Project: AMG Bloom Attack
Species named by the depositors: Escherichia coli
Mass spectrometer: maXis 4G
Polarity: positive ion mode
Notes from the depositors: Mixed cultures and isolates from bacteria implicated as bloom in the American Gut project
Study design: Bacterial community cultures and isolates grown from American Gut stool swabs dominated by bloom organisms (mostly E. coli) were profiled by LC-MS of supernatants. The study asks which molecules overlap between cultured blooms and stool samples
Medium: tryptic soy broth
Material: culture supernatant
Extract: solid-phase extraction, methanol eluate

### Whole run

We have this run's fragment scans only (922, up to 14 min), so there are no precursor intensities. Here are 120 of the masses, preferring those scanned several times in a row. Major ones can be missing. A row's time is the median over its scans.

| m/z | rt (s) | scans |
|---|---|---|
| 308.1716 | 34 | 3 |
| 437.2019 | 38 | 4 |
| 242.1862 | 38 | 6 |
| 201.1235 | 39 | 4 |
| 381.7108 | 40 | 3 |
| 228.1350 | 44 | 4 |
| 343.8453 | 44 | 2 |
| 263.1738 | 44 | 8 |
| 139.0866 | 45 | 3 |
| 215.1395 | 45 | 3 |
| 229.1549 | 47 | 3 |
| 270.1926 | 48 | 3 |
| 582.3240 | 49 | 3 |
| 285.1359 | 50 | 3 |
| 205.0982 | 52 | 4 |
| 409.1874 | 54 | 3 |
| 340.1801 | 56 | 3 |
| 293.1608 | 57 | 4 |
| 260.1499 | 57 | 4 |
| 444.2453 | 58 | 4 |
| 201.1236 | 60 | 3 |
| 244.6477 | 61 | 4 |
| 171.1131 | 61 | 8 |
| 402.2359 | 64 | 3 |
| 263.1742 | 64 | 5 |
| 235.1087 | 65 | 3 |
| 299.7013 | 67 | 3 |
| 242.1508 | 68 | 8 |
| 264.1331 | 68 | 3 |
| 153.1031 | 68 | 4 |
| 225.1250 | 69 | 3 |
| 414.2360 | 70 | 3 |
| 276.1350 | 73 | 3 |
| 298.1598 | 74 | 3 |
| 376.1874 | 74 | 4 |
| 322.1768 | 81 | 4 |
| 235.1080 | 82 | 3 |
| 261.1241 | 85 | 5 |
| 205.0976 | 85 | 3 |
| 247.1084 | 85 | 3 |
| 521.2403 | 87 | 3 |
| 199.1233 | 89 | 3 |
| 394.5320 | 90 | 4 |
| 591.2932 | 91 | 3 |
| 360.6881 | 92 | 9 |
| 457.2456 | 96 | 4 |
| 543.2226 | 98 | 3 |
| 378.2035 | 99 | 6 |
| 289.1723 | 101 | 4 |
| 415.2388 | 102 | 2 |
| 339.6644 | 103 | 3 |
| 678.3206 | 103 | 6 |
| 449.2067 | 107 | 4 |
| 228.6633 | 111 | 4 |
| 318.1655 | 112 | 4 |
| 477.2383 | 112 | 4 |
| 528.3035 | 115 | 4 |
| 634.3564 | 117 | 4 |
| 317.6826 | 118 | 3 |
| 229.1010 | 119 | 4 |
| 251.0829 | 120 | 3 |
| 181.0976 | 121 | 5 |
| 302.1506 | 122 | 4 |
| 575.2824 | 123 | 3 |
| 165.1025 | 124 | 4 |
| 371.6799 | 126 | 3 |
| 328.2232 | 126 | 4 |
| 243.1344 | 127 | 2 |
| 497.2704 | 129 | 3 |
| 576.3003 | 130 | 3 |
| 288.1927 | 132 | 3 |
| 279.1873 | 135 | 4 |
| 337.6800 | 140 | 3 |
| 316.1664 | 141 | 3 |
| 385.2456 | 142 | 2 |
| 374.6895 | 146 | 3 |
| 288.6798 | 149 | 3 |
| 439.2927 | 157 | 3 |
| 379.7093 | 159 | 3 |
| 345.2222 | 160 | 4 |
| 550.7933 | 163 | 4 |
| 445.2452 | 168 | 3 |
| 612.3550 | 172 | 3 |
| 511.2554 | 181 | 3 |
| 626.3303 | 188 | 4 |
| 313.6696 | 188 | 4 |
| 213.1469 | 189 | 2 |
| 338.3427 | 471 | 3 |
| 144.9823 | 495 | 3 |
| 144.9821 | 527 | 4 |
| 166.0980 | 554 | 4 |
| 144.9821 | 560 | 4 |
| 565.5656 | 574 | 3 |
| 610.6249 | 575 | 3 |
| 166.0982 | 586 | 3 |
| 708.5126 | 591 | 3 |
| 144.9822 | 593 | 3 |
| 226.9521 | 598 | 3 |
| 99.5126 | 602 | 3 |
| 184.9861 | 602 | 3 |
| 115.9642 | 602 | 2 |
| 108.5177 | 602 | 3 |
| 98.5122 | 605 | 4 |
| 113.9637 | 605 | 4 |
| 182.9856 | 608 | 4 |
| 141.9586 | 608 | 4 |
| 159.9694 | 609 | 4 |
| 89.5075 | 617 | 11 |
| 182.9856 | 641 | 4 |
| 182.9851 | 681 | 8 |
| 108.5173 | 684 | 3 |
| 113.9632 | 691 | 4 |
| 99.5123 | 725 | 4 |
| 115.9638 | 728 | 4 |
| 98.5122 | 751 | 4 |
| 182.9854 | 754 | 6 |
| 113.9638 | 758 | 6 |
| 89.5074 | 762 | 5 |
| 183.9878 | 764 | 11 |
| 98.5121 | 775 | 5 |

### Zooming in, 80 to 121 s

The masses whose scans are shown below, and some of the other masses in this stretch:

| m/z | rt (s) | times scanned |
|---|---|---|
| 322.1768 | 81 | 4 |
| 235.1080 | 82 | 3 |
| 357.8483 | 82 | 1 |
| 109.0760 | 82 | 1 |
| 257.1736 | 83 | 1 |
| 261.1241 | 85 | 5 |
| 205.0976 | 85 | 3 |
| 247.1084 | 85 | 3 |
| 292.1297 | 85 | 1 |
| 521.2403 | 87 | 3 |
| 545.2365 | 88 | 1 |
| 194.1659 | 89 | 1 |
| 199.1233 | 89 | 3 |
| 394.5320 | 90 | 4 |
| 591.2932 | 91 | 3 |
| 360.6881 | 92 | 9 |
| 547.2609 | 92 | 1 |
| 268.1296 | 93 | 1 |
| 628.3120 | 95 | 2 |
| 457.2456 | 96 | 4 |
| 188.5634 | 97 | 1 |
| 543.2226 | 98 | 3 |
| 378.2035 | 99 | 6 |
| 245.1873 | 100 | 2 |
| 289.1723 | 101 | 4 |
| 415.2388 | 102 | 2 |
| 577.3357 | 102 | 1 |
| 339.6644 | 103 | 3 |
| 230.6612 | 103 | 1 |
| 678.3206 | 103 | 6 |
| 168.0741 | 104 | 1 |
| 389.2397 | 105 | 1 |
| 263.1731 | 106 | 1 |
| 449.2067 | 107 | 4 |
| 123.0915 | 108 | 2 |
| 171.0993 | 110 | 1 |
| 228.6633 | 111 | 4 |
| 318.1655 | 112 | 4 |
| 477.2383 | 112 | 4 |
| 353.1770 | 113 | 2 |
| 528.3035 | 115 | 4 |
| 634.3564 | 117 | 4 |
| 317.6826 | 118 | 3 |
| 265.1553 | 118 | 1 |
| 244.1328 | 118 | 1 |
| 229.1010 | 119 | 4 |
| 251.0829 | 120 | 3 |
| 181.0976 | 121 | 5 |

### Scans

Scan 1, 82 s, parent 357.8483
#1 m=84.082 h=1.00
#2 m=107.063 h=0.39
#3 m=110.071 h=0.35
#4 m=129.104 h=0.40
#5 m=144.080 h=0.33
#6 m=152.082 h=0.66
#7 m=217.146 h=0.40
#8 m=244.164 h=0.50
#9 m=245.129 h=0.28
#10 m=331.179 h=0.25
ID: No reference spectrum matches. No confident formula. Fragments with one fitting formula: 84.082 C5H10N+. Possible markers: 84.082 (lysine or pipecolate immonium).

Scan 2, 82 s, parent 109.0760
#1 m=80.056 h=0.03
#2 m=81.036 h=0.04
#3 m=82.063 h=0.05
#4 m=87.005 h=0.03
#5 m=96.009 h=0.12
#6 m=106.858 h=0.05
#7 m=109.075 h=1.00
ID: Best ion formula, uncertain: C6H9N2+.

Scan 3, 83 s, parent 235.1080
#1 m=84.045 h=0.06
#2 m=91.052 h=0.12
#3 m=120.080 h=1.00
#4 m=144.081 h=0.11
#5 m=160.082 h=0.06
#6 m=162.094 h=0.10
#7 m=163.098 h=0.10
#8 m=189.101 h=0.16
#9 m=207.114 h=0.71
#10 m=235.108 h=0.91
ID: Ion C12H15N2O3+, likely [M+H]+ of C12H14N2O3; structure open.
Assigned peaks:
84.045: C4H6NO+
120.080: C8H10N+
144.081: C10H10N+
189.101: C11H13N2O+
207.114: C11H15N2O2+
235.108: precursor

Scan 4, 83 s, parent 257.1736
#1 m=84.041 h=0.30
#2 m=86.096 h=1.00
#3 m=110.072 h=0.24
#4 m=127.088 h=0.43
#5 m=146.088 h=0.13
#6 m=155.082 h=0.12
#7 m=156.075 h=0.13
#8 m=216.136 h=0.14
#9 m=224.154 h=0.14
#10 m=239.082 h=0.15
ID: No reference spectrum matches. No confident formula. Fragments with one fitting formula: 86.096 C5H12N+. Possible markers: 86.096 (leucine or isoleucine immonium).

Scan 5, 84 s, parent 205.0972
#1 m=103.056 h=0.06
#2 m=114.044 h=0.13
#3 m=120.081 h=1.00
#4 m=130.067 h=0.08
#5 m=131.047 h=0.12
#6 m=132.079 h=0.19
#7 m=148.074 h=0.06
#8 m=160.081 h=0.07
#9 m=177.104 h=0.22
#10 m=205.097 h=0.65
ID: [M+H]+ of C11H12N2O2; a weak lead is O=C1CNC(=O)C(Cc2ccccc2)N1 or something close to it. Likely class: Carboxylic acids and derivatives.
Assigned peaks:
120.081: C8H10N+
131.047: C9H7O+
132.079: C9H10N+
148.074: C9H10NO+
205.097: precursor

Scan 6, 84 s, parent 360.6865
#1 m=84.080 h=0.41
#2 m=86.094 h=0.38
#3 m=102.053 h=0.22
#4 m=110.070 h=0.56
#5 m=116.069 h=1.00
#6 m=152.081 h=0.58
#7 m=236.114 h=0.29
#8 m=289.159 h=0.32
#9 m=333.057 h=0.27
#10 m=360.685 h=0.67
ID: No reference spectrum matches. No confident formula. Fragments with one fitting formula: 116.069 C5H10NO2+, 102.053 C4H8NO2+, 84.080 C5H10N+. Possible markers: 84.080 (lysine or pipecolate immonium).

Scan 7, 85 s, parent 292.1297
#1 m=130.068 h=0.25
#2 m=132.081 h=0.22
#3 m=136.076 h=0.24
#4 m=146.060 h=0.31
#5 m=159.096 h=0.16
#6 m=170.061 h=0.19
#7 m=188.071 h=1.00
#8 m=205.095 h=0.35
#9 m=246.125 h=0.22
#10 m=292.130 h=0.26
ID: [M+H]+ of C14H17N3O4; probably NC(CO)C(=O)NC(Cc1c[nH]c2ccccc12)C(=O)O or a near isomer. Likely class: Carboxylic acids and derivatives.
Assigned peaks:
132.081: C9H10N+
136.076: C8H10NO+
146.060: C9H8NO+
170.061: C11H8NO+
188.071: C11H10NO2+
205.095: C11H13N2O2+
246.125: C13H16N3O2+
292.130: precursor

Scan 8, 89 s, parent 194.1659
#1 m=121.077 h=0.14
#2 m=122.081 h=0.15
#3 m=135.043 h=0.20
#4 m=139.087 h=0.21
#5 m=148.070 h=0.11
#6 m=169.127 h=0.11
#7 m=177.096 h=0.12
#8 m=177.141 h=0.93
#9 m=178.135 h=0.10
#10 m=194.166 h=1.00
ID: Composition C11H20N3+; not identified further. A better scan would help confirm this.

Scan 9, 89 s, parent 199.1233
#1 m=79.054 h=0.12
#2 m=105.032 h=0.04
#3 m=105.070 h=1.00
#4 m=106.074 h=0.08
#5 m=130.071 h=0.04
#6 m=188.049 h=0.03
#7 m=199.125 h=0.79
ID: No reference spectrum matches. Formula candidates: C13H15N2+, score 0.12. Fragments with one fitting formula: 105.070 C8H9+, 79.054 C6H7+.

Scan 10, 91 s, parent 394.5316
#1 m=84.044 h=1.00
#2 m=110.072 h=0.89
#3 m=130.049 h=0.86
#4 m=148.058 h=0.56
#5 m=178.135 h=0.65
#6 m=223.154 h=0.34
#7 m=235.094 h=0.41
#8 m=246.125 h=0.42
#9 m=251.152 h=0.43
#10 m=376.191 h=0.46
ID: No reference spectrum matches. No confident formula.

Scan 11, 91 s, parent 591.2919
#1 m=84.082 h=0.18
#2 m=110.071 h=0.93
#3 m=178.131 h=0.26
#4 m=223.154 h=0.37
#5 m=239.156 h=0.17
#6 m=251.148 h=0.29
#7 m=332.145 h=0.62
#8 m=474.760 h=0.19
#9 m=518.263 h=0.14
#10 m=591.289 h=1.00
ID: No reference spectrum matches. No confident formula. Fragments with one fitting formula: 84.082 C5H10N+. Possible markers: 84.082 (lysine or pipecolate immonium).

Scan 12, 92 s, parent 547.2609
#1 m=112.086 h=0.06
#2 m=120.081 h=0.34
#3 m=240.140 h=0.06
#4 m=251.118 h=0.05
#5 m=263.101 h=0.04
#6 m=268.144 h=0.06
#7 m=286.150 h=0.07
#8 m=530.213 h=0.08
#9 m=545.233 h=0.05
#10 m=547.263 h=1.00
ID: Ion C24H35N8O7+, likely [M+H]+ of C24H34N8O7; structure open. Likely class: Polypeptides. A better scan would help confirm this.
Chance of each structure for C24H34N8O7 [M+H]+:
N=C(N)NCCCC(NC(=O)C1CCC(=O)N1)C(=O)NC(Cc1ccccc1)C(=O)NC(CC(N)=O)C(=O)O (in silico) 14%
something else 86%
Assigned peaks:
112.086: C5H10N3+
120.081: C8H10N+
251.118: C16H15N2O+
268.144: C16H18N3O+
286.150: C11H20N5O4+
547.263: precursor

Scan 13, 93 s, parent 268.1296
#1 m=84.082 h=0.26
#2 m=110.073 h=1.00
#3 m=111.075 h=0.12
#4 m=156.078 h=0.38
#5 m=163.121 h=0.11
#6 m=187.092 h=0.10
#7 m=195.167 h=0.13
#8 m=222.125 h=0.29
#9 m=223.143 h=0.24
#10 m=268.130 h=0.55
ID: Best ion formula, uncertain: C12H18N3O4+.
Assigned peaks:
84.082: C5H10N+
163.121: C10H15N2+
222.125: C11H16N3O2+
268.130: precursor

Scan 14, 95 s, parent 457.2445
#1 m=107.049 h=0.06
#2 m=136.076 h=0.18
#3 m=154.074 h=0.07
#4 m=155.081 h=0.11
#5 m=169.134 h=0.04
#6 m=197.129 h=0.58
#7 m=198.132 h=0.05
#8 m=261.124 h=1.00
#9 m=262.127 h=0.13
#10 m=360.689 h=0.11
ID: [M+H]+ of C24H32N4O5; a weak lead is Mabetailiamide, CC(C)C1NC(=O)C2CCCN2C(=O)C(Cc2ccc(O)cc2)NC(=O)C2CCCN2C1=O or something close to it. Likely class: Carboxylic acids and derivatives.
Assigned peaks:
107.049: C7H7O+
136.076: C8H10NO+
155.081: C7H11N2O2+
197.129: C10H17N2O2+

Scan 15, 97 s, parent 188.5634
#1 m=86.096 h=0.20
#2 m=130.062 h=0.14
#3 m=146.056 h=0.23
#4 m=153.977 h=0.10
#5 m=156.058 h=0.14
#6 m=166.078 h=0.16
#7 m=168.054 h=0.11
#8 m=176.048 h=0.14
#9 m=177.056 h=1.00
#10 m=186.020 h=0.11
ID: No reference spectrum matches. No confident formula.

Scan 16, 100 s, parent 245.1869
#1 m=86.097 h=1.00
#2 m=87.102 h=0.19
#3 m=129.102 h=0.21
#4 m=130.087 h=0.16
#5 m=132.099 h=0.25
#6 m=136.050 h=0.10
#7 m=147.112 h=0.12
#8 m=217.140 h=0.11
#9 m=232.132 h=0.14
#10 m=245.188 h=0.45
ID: Ion C12H25N2O3+, likely [M+H]+ of C12H24N2O3; structure open. Likely class: Carboxylic acids and derivatives.
Assigned peaks:
86.097: C5H12N+
129.102: C6H13N2O+
130.087: C6H12NO2+
147.112: C6H15N2O2+
245.188: precursor

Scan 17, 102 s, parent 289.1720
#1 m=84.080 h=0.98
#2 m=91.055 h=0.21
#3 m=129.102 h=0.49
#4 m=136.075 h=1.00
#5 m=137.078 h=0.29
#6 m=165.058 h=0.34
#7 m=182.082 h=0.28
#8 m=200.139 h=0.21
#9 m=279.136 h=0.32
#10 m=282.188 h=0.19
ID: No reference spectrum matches. No confident formula. Fragments with one fitting formula: 84.080 C5H10N+. Possible markers: 84.080 (lysine or pipecolate immonium).

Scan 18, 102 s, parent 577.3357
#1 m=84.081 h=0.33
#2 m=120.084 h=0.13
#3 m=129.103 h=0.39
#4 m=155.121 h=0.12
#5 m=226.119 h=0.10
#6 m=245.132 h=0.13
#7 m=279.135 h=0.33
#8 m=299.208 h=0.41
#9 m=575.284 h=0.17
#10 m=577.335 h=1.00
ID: Ion C28H45N6O7+, likely [M+H]+ of C28H44N6O7; structure open.
Assigned peaks:
84.081: C5H10N+
129.103: C6H13N2O+
226.119: C10H16N3O3+
245.132: C19H17+
299.208: C14H27N4O3+
577.335: precursor

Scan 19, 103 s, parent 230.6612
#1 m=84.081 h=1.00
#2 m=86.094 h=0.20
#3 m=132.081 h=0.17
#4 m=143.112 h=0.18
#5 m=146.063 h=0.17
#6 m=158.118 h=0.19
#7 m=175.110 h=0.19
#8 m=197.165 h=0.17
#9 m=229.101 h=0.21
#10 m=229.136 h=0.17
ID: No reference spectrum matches. No confident formula.

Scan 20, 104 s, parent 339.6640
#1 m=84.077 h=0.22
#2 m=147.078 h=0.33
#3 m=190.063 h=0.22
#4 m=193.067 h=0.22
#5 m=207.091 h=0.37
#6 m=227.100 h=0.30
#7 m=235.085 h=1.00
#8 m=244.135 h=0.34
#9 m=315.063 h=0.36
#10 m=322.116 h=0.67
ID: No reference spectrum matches. No confident formula.

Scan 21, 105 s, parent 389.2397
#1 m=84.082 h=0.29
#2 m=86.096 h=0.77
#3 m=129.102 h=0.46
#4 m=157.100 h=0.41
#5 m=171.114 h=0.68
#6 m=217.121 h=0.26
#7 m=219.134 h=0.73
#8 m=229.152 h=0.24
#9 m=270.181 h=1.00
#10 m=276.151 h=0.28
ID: Ion C17H33N4O6+, likely [M+H]+ of C17H32N4O6; structure open. Likely class: Polypeptides. A better scan would help confirm this.
Assigned peaks:
84.082: C5H10N+
86.096: C5H12N+
129.102: C6H13N2O+
157.100: C12H13+
217.121: C14H17O2+
219.134: C9H19N2O4+
229.152: C11H21N2O3+
270.181: C13H24N3O3+

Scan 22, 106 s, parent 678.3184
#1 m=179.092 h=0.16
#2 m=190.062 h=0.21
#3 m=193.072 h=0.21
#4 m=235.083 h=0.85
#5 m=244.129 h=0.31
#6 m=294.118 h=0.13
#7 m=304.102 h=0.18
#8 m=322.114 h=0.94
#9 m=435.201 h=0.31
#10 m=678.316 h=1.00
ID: Best ion formula, uncertain: C29H44N9O10+.
Assigned peaks:
193.072: C8H9N4O2+
678.316: precursor

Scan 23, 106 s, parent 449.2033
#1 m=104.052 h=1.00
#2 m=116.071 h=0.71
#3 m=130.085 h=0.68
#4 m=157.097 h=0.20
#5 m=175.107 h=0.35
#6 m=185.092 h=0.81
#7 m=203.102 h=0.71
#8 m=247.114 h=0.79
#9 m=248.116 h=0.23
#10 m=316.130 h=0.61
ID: [M+H]+ of C18H32N4O7S; probably CSCCC(NC(=O)C(NC(=O)C(N)C(C)O)C(C)O)C(=O)N1CCCC1C(=O)O or a near isomer. Likely class: Carboxylic acids and derivatives.
Assigned peaks:
104.052: C4H10NS+
116.071: C5H10NO2+
130.085: C6H12NO2+
157.097: C7H13N2O2+
175.107: C7H15N2O3+
185.092: C8H13N2O3+
203.102: C8H15N2O4+
247.114: C15H19OS+

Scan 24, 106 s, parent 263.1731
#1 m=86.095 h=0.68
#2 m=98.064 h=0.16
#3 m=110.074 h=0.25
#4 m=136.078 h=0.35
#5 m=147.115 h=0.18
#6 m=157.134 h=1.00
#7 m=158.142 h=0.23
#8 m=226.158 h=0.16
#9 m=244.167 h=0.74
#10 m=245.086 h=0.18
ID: Best ion formula, uncertain: C15H23N2O2+. A better scan would help confirm this.

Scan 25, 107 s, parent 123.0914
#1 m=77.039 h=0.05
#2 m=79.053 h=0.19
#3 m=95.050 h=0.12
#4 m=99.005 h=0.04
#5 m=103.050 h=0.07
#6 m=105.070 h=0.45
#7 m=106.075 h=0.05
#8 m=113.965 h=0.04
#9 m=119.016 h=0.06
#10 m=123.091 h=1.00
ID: Ion C7H11N2+, likely [M+H]+ of C7H10N2; structure open.

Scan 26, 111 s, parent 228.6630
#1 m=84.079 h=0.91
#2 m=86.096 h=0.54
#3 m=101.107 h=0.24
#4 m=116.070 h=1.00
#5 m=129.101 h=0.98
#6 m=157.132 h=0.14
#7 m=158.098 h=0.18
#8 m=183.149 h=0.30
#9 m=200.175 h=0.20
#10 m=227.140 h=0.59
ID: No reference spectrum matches. No confident formula.

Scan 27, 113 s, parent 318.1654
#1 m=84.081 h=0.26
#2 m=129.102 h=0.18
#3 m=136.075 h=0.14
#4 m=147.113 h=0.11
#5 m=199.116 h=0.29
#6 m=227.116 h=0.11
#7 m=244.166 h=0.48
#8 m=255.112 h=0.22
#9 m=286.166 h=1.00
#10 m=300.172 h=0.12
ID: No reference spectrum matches. No confident formula. Mass differences fit C2H2O3 to 244.166. Fragments with one fitting formula: 84.081 C5H10N+. Possible markers: 84.081 (lysine or pipecolate immonium).

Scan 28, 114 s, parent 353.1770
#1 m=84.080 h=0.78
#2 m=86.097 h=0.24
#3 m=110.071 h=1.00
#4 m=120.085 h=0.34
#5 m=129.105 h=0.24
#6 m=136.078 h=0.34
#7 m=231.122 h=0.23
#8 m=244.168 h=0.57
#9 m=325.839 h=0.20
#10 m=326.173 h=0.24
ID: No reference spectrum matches. No confident formula. Fragments with one fitting formula: 86.097 C5H12N+, 84.080 C5H10N+. Possible markers: 86.097 (leucine or isoleucine immonium), 84.080 (lysine or pipecolate immonium).

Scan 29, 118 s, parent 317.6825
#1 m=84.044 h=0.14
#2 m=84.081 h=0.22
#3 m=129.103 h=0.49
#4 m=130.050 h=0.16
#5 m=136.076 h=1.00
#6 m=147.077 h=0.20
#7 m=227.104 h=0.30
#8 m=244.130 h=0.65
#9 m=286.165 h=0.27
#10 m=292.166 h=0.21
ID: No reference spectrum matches. No confident formula. Fragments with one fitting formula: 84.081 C5H10N+, 84.044 C4H6NO+. Possible markers: 84.081 (lysine or pipecolate immonium).

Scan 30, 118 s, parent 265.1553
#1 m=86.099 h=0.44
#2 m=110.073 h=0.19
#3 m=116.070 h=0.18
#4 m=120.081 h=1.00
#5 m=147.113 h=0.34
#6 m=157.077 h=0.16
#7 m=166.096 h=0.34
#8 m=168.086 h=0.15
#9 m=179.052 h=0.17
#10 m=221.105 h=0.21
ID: Ion C14H21N2O3+, likely [M+H]+ of C14H20N2O3; structure open.

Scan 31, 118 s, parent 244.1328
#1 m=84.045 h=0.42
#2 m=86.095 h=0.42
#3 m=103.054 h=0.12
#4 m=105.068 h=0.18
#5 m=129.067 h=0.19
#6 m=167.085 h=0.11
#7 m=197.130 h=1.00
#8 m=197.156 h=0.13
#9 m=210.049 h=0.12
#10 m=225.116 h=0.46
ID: Best ion formula, uncertain: C15H18NO2+. May be an in-source fragment.

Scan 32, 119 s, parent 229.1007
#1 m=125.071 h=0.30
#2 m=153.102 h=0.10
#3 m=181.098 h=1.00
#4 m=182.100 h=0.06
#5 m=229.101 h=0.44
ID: [M+H]+ of C10H16N2O2S; a weak lead is cyclo(methionylpropyl), CSCCC1NC(=O)C2CCCN2C1=O or something close to it.
Assigned peaks:
125.071: C6H9N2O+
153.102: C8H13N2O+
181.098: C9H13N2O2+
229.101: precursor

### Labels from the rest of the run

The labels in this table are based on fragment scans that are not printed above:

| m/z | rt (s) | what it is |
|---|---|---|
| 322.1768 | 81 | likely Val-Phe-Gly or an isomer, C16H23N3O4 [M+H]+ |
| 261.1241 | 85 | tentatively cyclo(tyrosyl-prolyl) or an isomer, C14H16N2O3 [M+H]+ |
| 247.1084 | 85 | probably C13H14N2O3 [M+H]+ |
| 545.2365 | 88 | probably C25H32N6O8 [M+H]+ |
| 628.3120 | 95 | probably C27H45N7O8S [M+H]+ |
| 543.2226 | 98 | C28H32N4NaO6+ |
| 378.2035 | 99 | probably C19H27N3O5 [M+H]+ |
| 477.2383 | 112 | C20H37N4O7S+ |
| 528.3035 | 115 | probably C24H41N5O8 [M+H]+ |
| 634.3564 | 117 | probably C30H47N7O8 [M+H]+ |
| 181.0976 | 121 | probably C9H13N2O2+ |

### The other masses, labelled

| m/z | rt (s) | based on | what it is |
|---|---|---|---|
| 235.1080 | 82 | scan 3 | probably C12H14N2O3 [M+H]+ |
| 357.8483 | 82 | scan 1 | unknown |
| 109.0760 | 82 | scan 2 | tentatively C6H9N2+ |
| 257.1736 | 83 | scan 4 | unknown |
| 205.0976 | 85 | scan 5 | tentatively O=C1CNC(=O)C(Cc2ccccc2)N1 or an isomer, C11H12N2O2 [M+H]+ |
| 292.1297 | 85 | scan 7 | likely NC(CO)C(=O)NC(Cc1c[nH]c2ccccc12)C(=O)O or an isomer, C14H17N3O4 [M+H]+ |
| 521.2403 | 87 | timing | probably [2M+H]+ of the molecule that gives 261.1241 (tentatively cyclo(tyrosyl-prolyl) or an isomer) |
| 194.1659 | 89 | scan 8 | probably C11H20N3+ |
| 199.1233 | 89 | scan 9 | unknown |
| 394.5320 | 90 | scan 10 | unknown |
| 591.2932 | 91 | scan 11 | unknown |
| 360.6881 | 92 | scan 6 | unknown |
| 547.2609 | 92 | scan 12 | probably C24H34N8O7 [M+H]+ |
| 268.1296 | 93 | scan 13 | tentatively C12H18N3O4+ |
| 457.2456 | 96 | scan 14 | tentatively Mabetailiamide or an isomer, C24H32N4O5 [M+H]+ |
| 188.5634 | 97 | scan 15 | unknown |
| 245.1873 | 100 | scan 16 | probably C12H24N2O3 [M+H]+ |
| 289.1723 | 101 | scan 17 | unknown |
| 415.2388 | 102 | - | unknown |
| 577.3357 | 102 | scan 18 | probably C28H44N6O7 [M+H]+ |
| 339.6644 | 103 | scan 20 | unknown |
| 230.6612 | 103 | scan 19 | unknown |
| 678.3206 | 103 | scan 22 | tentatively C29H44N9O10+ |
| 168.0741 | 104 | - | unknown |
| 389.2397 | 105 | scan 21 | probably C17H32N4O6 [M+H]+ |
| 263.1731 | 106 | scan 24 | tentatively C15H23N2O2+ |
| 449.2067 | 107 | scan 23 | likely CSCCC(NC(=O)C(NC(=O)C(N)C(C)O)C(C)O)C(=O)N1CCCC1C(=O)O or an isomer, C18H32N4O7S [M+H]+ |
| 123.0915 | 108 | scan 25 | probably C7H10N2 [M+H]+ |
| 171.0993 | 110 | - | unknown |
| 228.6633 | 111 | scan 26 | unknown |
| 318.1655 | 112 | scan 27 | unknown |
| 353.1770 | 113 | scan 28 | unknown |
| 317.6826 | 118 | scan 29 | unknown |
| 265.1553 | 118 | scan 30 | probably C14H20N2O3 [M+H]+ |
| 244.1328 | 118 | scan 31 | tentatively C15H18NO2+ |
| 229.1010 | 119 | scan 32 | tentatively cyclo(methionylpropyl) or an isomer, C10H16N2O2S [M+H]+ |
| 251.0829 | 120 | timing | probably [M+Na]+ of the molecule that gives 229.1010 (tentatively cyclo(methionylpropyl) or an isomer) |

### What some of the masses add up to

- At 85 s, 2 masses probably come from one molecule, tentatively cyclo(tyrosyl-prolyl) or an isomer (C14H16N2O3): 261.1241 [M+H]+ and 521.2403 [2M+H]+.
- At 119 s, 2 masses probably come from one molecule, tentatively cyclo(methionylpropyl) or an isomer (C10H16N2O2S): 229.1010 [M+H]+ and 251.0829 [M+Na]+.